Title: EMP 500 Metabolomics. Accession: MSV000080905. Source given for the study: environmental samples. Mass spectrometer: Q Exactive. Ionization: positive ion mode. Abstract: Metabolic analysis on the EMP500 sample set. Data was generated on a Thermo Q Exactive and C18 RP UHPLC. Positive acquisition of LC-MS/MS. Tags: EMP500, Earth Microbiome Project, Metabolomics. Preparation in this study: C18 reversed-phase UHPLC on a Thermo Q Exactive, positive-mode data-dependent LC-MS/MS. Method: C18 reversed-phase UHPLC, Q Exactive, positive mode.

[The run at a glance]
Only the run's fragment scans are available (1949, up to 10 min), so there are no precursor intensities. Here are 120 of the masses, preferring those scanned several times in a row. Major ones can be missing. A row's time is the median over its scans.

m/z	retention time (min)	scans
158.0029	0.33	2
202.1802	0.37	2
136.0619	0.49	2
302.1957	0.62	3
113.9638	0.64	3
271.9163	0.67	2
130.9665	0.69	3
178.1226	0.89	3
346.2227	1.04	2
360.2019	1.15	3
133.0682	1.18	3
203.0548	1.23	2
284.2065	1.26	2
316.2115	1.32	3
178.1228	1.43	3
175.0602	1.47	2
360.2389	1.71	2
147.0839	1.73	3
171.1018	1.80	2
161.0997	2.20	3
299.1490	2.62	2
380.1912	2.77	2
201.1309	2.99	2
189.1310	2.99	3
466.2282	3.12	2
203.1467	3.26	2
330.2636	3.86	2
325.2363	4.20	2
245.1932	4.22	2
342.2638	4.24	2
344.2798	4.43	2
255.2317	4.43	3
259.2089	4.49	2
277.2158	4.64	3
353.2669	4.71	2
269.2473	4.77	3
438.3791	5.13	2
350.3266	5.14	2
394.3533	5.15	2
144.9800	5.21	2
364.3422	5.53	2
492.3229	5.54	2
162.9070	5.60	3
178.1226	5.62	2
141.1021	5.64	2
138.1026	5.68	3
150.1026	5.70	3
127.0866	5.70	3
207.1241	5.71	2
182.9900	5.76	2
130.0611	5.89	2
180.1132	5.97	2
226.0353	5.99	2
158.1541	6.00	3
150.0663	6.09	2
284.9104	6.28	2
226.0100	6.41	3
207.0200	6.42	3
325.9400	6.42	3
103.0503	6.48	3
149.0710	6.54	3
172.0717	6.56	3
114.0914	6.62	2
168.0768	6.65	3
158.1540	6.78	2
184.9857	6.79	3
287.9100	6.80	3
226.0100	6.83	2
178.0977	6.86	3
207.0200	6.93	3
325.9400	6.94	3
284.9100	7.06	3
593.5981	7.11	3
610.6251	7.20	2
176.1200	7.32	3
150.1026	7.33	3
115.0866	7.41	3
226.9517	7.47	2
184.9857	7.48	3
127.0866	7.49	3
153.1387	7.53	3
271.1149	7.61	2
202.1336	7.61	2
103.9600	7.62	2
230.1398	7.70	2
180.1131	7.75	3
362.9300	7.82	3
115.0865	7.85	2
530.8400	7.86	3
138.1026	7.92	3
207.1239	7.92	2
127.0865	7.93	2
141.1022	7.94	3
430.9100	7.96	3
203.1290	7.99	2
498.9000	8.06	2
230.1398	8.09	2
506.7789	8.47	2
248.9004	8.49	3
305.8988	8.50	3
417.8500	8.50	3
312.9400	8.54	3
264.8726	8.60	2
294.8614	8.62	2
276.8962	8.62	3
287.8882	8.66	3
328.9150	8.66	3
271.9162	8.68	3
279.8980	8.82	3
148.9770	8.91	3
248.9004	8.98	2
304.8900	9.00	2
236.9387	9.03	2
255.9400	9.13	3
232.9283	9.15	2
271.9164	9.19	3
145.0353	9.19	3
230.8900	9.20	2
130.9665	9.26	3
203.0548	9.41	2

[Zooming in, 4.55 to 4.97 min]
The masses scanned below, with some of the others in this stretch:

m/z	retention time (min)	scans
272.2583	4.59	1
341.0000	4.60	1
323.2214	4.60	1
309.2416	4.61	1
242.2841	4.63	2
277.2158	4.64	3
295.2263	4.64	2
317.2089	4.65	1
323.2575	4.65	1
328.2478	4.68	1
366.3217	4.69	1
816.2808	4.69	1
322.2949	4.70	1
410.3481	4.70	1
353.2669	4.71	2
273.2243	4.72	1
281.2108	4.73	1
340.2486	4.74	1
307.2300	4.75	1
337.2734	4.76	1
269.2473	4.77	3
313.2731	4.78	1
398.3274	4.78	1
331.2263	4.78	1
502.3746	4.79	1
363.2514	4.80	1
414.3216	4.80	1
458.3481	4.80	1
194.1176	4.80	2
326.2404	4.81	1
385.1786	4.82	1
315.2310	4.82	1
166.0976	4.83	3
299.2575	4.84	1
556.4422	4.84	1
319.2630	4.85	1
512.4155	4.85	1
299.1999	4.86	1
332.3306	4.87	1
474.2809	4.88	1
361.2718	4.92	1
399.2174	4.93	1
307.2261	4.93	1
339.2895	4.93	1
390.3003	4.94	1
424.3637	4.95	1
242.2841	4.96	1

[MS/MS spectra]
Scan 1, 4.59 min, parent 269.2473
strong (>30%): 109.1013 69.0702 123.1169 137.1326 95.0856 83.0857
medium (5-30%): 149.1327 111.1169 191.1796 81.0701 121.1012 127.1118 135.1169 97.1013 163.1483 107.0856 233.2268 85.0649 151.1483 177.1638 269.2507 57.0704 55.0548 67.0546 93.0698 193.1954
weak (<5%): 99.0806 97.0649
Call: Ion C17H33O2+, likely [M+H]+ of C17H32O2; structure open. (p = 0.86).
Chance of each structure for C17H32O2 [M+H]+:
  16% CC(O)CC1C(C)(O)CCC2C(C)(C)CCCC21C
  84% not listed

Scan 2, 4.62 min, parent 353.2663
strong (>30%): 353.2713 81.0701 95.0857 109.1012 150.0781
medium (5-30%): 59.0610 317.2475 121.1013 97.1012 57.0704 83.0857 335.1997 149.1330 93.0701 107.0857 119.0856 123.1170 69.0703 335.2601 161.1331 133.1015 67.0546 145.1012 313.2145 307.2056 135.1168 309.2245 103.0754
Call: Ion formula probably C21H37O4+. (p = 0.58)

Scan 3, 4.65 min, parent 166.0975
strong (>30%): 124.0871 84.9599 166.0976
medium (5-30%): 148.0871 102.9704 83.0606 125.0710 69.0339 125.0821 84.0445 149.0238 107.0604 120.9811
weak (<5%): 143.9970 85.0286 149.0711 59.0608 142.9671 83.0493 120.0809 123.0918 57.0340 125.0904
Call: Losses from the precursor: H2O to 148.0871, C2H2O to 124.0871. Ion C8H12N3O+, likely [M+H]+ of C8H11N3O; structure open. (p = 0.78)

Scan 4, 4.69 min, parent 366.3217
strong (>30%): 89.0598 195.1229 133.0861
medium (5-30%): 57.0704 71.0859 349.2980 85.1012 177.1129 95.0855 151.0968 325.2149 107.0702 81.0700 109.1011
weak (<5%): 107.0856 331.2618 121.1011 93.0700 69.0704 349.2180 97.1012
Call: Ion C19H44NO5+, likely [M+NH4]+ of C19H40O5; structure open. (p = 0.97). Likely class: Organooxygen compounds.
Chance of each structure for C19H40O5 [M+NH4]+:
  50% 2-[2-[2-(2-undecoxyethoxy)ethoxy]ethoxy]ethanol, CCCCCCCCCCCOCCOCCOCCOCCO
  4% 2-[2-[2-[2-(9-methyldecoxy)ethoxy]ethoxy]ethoxy]ethanol, CC(C)CCCCCCCCOCCOCCOCCOCCO
  46% not listed

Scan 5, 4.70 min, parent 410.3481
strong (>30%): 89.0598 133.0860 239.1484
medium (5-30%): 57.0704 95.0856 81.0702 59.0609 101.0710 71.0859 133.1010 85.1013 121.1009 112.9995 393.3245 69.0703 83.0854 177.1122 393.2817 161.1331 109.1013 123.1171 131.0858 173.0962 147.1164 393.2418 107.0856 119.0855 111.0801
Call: Ion C21H48NO6+, likely [M+NH4]+ of C21H44O6; structure open. (p = 0.93). Likely class: Organooxygen compounds.
Chance of each structure for C21H44O6 [M+NH4]+:
  22% 2-[2-[2-[2-(2-undecoxyethoxy)ethoxy]ethoxy]ethoxy]ethanol, CCCCCCCCCCCOCCOCCOCCOCCOCCO
  13% CCCCCCCCCC(C)OCCOCCOCCOCCOCCO
  65% not listed

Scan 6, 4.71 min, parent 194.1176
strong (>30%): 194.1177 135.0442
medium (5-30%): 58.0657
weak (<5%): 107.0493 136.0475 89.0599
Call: Losses from the precursor: C3H9N to 135.0442. Ion C11H16NO2+, likely [M]+ of C11H16NO2; structure open. (p = 0.88).
Chance of each structure for C11H16NO2 [M]+:
  57% (4-carboxyphenyl)methyl-trimethylazanium, C[N+](C)(C)Cc1ccc(C(=O)O)cc1
  6% (3-carboxyphenyl)methyl-trimethylazanium, C[N+](C)(C)Cc1cccc(C(=O)O)c1
  37% not listed

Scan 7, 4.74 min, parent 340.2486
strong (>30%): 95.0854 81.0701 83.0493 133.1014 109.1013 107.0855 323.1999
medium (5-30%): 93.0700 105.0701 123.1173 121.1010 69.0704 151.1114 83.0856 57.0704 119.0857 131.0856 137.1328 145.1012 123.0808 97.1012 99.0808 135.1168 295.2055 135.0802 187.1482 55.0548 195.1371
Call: Ion C19H34NO4+, likely [M+NH4]+ of C19H30O4; structure open. (p = 0.94)

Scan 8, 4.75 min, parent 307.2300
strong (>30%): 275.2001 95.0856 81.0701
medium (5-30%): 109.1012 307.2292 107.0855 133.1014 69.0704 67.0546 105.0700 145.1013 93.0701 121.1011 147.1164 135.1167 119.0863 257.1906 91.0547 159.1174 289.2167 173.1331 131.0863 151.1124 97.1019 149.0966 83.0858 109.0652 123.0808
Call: Small ions: 107.0855 C8H11+, 95.0856 C7H11+, 81.0701 C6H9+, 69.0704 C5H9+, 67.0546 C5H7+.

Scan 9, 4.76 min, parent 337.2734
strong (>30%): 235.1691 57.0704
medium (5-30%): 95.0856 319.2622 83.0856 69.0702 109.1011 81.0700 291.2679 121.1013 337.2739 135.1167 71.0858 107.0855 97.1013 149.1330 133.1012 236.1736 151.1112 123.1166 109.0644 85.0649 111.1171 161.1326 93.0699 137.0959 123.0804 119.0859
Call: Composition C21H37O3+; not identified further. (p = 0.99)

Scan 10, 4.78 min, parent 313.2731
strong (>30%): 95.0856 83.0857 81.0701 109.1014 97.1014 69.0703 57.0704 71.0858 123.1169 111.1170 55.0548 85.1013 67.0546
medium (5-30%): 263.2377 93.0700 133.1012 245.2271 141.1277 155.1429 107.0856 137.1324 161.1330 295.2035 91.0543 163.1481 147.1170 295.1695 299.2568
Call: Composition C19H37O3+; not identified further. (p = 1.00) Likely class: Fatty Acyls.

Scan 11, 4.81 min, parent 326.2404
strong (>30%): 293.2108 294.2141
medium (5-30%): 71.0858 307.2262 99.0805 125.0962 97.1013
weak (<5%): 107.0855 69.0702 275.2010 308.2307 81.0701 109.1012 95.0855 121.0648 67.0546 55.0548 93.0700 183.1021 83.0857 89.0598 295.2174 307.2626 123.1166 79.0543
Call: A weak lead: FA 18:3;O2 methyl ester, C19H32O4, [M+H]+. The selected precursor is its M+1 isotope peak. (p = 0.60)

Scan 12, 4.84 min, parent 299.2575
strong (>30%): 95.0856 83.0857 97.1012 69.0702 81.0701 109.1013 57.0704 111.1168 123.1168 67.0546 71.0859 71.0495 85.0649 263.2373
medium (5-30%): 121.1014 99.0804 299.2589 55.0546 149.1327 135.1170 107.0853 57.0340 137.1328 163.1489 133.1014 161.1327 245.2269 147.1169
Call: Composition C18H35O3+; not identified further. (p = 1.00)

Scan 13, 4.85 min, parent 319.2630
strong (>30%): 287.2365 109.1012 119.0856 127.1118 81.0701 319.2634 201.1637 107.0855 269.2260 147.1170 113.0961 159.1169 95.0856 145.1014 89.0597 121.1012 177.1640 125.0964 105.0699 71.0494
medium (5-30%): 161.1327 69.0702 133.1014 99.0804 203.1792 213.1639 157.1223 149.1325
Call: Composition C21H35O2+; not identified further. (p = 1.00)

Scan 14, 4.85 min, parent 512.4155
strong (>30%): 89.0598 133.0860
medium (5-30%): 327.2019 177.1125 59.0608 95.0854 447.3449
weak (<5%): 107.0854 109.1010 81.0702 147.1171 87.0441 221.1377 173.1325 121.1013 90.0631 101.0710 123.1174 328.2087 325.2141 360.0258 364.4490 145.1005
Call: Ion C26H58NO8+, likely [M+NH4]+ of C26H54O8; structure open. (p = 0.93) Likely class: Organooxygen compounds.

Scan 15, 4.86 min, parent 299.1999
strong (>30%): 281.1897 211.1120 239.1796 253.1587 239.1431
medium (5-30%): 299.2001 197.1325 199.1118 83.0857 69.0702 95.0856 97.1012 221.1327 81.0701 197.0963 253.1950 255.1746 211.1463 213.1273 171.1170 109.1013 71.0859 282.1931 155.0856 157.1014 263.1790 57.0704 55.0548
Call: Composition C20H27O2+; not identified further. (p = 1.00)

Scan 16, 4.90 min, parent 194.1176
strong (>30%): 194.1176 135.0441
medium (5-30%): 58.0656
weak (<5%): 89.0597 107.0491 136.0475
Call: Losses from the precursor: C3H9N to 135.0441. Ion C11H16NO2+, likely [M]+ of C11H16NO2; structure open. (p = 0.88).
Chance of each structure for C11H16NO2 [M]+:
  57% (4-carboxyphenyl)methyl-trimethylazanium, C[N+](C)(C)Cc1ccc(C(=O)O)cc1
  6% (3-carboxyphenyl)methyl-trimethylazanium, C[N+](C)(C)Cc1cccc(C(=O)O)c1
  37% not listed

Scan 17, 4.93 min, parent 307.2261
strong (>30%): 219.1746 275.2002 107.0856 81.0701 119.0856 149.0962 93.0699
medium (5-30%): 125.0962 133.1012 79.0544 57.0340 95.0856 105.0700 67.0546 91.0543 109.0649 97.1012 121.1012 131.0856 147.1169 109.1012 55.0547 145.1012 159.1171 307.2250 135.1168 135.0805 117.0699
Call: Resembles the [M+H-H2O]+ spectrum of FA 18:3;O2 (m/z 293.2111); the precursor differs by +CH2. Ion formula C19H31O3+. Suggests one more CH2 (methylated form or homolog). The formula is firmer than the structure.

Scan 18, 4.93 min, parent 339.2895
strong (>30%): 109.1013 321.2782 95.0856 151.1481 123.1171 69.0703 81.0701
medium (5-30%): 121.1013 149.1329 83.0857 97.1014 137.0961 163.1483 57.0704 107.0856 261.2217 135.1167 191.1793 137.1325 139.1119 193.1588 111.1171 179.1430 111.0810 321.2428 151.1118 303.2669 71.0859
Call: Composition C21H39O3+; not identified further. (p = 0.99)

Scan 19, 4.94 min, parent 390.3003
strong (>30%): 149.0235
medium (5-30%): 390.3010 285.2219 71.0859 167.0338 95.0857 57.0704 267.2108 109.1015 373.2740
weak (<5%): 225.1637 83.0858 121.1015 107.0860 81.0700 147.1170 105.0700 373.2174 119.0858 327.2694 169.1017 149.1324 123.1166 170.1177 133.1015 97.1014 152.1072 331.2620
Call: C24H40NO3+ fits the precursor's mass; [M+H]+ of C24H39NO3. Structure not assigned.

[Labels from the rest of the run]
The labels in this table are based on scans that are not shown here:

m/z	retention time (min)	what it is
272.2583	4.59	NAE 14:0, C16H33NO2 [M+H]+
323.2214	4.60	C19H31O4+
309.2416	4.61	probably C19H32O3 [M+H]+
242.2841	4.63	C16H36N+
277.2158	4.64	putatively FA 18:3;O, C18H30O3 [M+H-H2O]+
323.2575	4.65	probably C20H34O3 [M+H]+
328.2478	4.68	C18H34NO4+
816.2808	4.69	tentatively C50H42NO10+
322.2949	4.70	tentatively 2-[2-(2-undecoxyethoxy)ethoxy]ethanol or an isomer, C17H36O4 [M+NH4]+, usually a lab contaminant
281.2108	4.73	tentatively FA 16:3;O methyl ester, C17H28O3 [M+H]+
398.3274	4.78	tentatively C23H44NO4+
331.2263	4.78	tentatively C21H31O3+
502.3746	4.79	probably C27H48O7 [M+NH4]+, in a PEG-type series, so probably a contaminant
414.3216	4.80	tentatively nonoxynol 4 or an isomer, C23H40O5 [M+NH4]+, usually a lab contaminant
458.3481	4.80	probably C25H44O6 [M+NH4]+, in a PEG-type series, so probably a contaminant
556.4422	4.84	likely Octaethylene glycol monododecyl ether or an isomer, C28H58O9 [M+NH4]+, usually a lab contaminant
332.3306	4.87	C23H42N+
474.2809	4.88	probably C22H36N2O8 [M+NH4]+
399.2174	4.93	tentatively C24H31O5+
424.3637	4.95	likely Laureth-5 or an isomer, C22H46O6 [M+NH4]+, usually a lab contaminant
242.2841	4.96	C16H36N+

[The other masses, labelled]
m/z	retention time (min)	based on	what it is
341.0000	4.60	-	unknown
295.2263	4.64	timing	probably [M+H]+ of the molecule that gives 277.2158 (putatively FA 18:3;O)
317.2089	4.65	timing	probably [M+Na]+ of the molecule that gives 277.2158 (putatively FA 18:3;O)
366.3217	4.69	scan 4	probably C19H40O5 [M+NH4]+
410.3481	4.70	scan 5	probably C21H44O6 [M+NH4]+
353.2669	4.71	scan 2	tentatively C21H37O4+
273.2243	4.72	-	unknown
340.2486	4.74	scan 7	probably C19H30O4 [M+NH4]+
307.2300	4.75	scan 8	unknown
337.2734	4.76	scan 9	C21H37O3+
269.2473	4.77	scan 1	probably C17H32O2 [M+H]+
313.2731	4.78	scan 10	C19H37O3+
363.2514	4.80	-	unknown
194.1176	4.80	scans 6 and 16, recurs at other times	probably C11H16NO2 [M]+ (perhaps background, or a peak's tail)
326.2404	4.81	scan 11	perhaps an isotope peak of C19H33O4+
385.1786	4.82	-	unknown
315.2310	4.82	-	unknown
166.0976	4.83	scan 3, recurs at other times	probably C8H11N3O [M+H]+ (perhaps background, or a peak's tail)
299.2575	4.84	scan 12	C18H35O3+
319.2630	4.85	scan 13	C21H35O2+
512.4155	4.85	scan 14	probably C26H54O8 [M+NH4]+, in a PEG-type series, so probably a contaminant
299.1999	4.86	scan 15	C20H27O2+
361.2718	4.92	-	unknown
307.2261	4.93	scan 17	C19H31O3+
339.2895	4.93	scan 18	C21H39O3+
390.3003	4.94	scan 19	probably C24H39NO3 [M+H]+

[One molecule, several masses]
- At 4.64 min, 3 masses probably come from one molecule, putatively FA 18:3;O (C18H30O3): 277.2158 [M+H-H2O]+, 295.2263 [M+H]+ and 317.2089 [M+Na]+.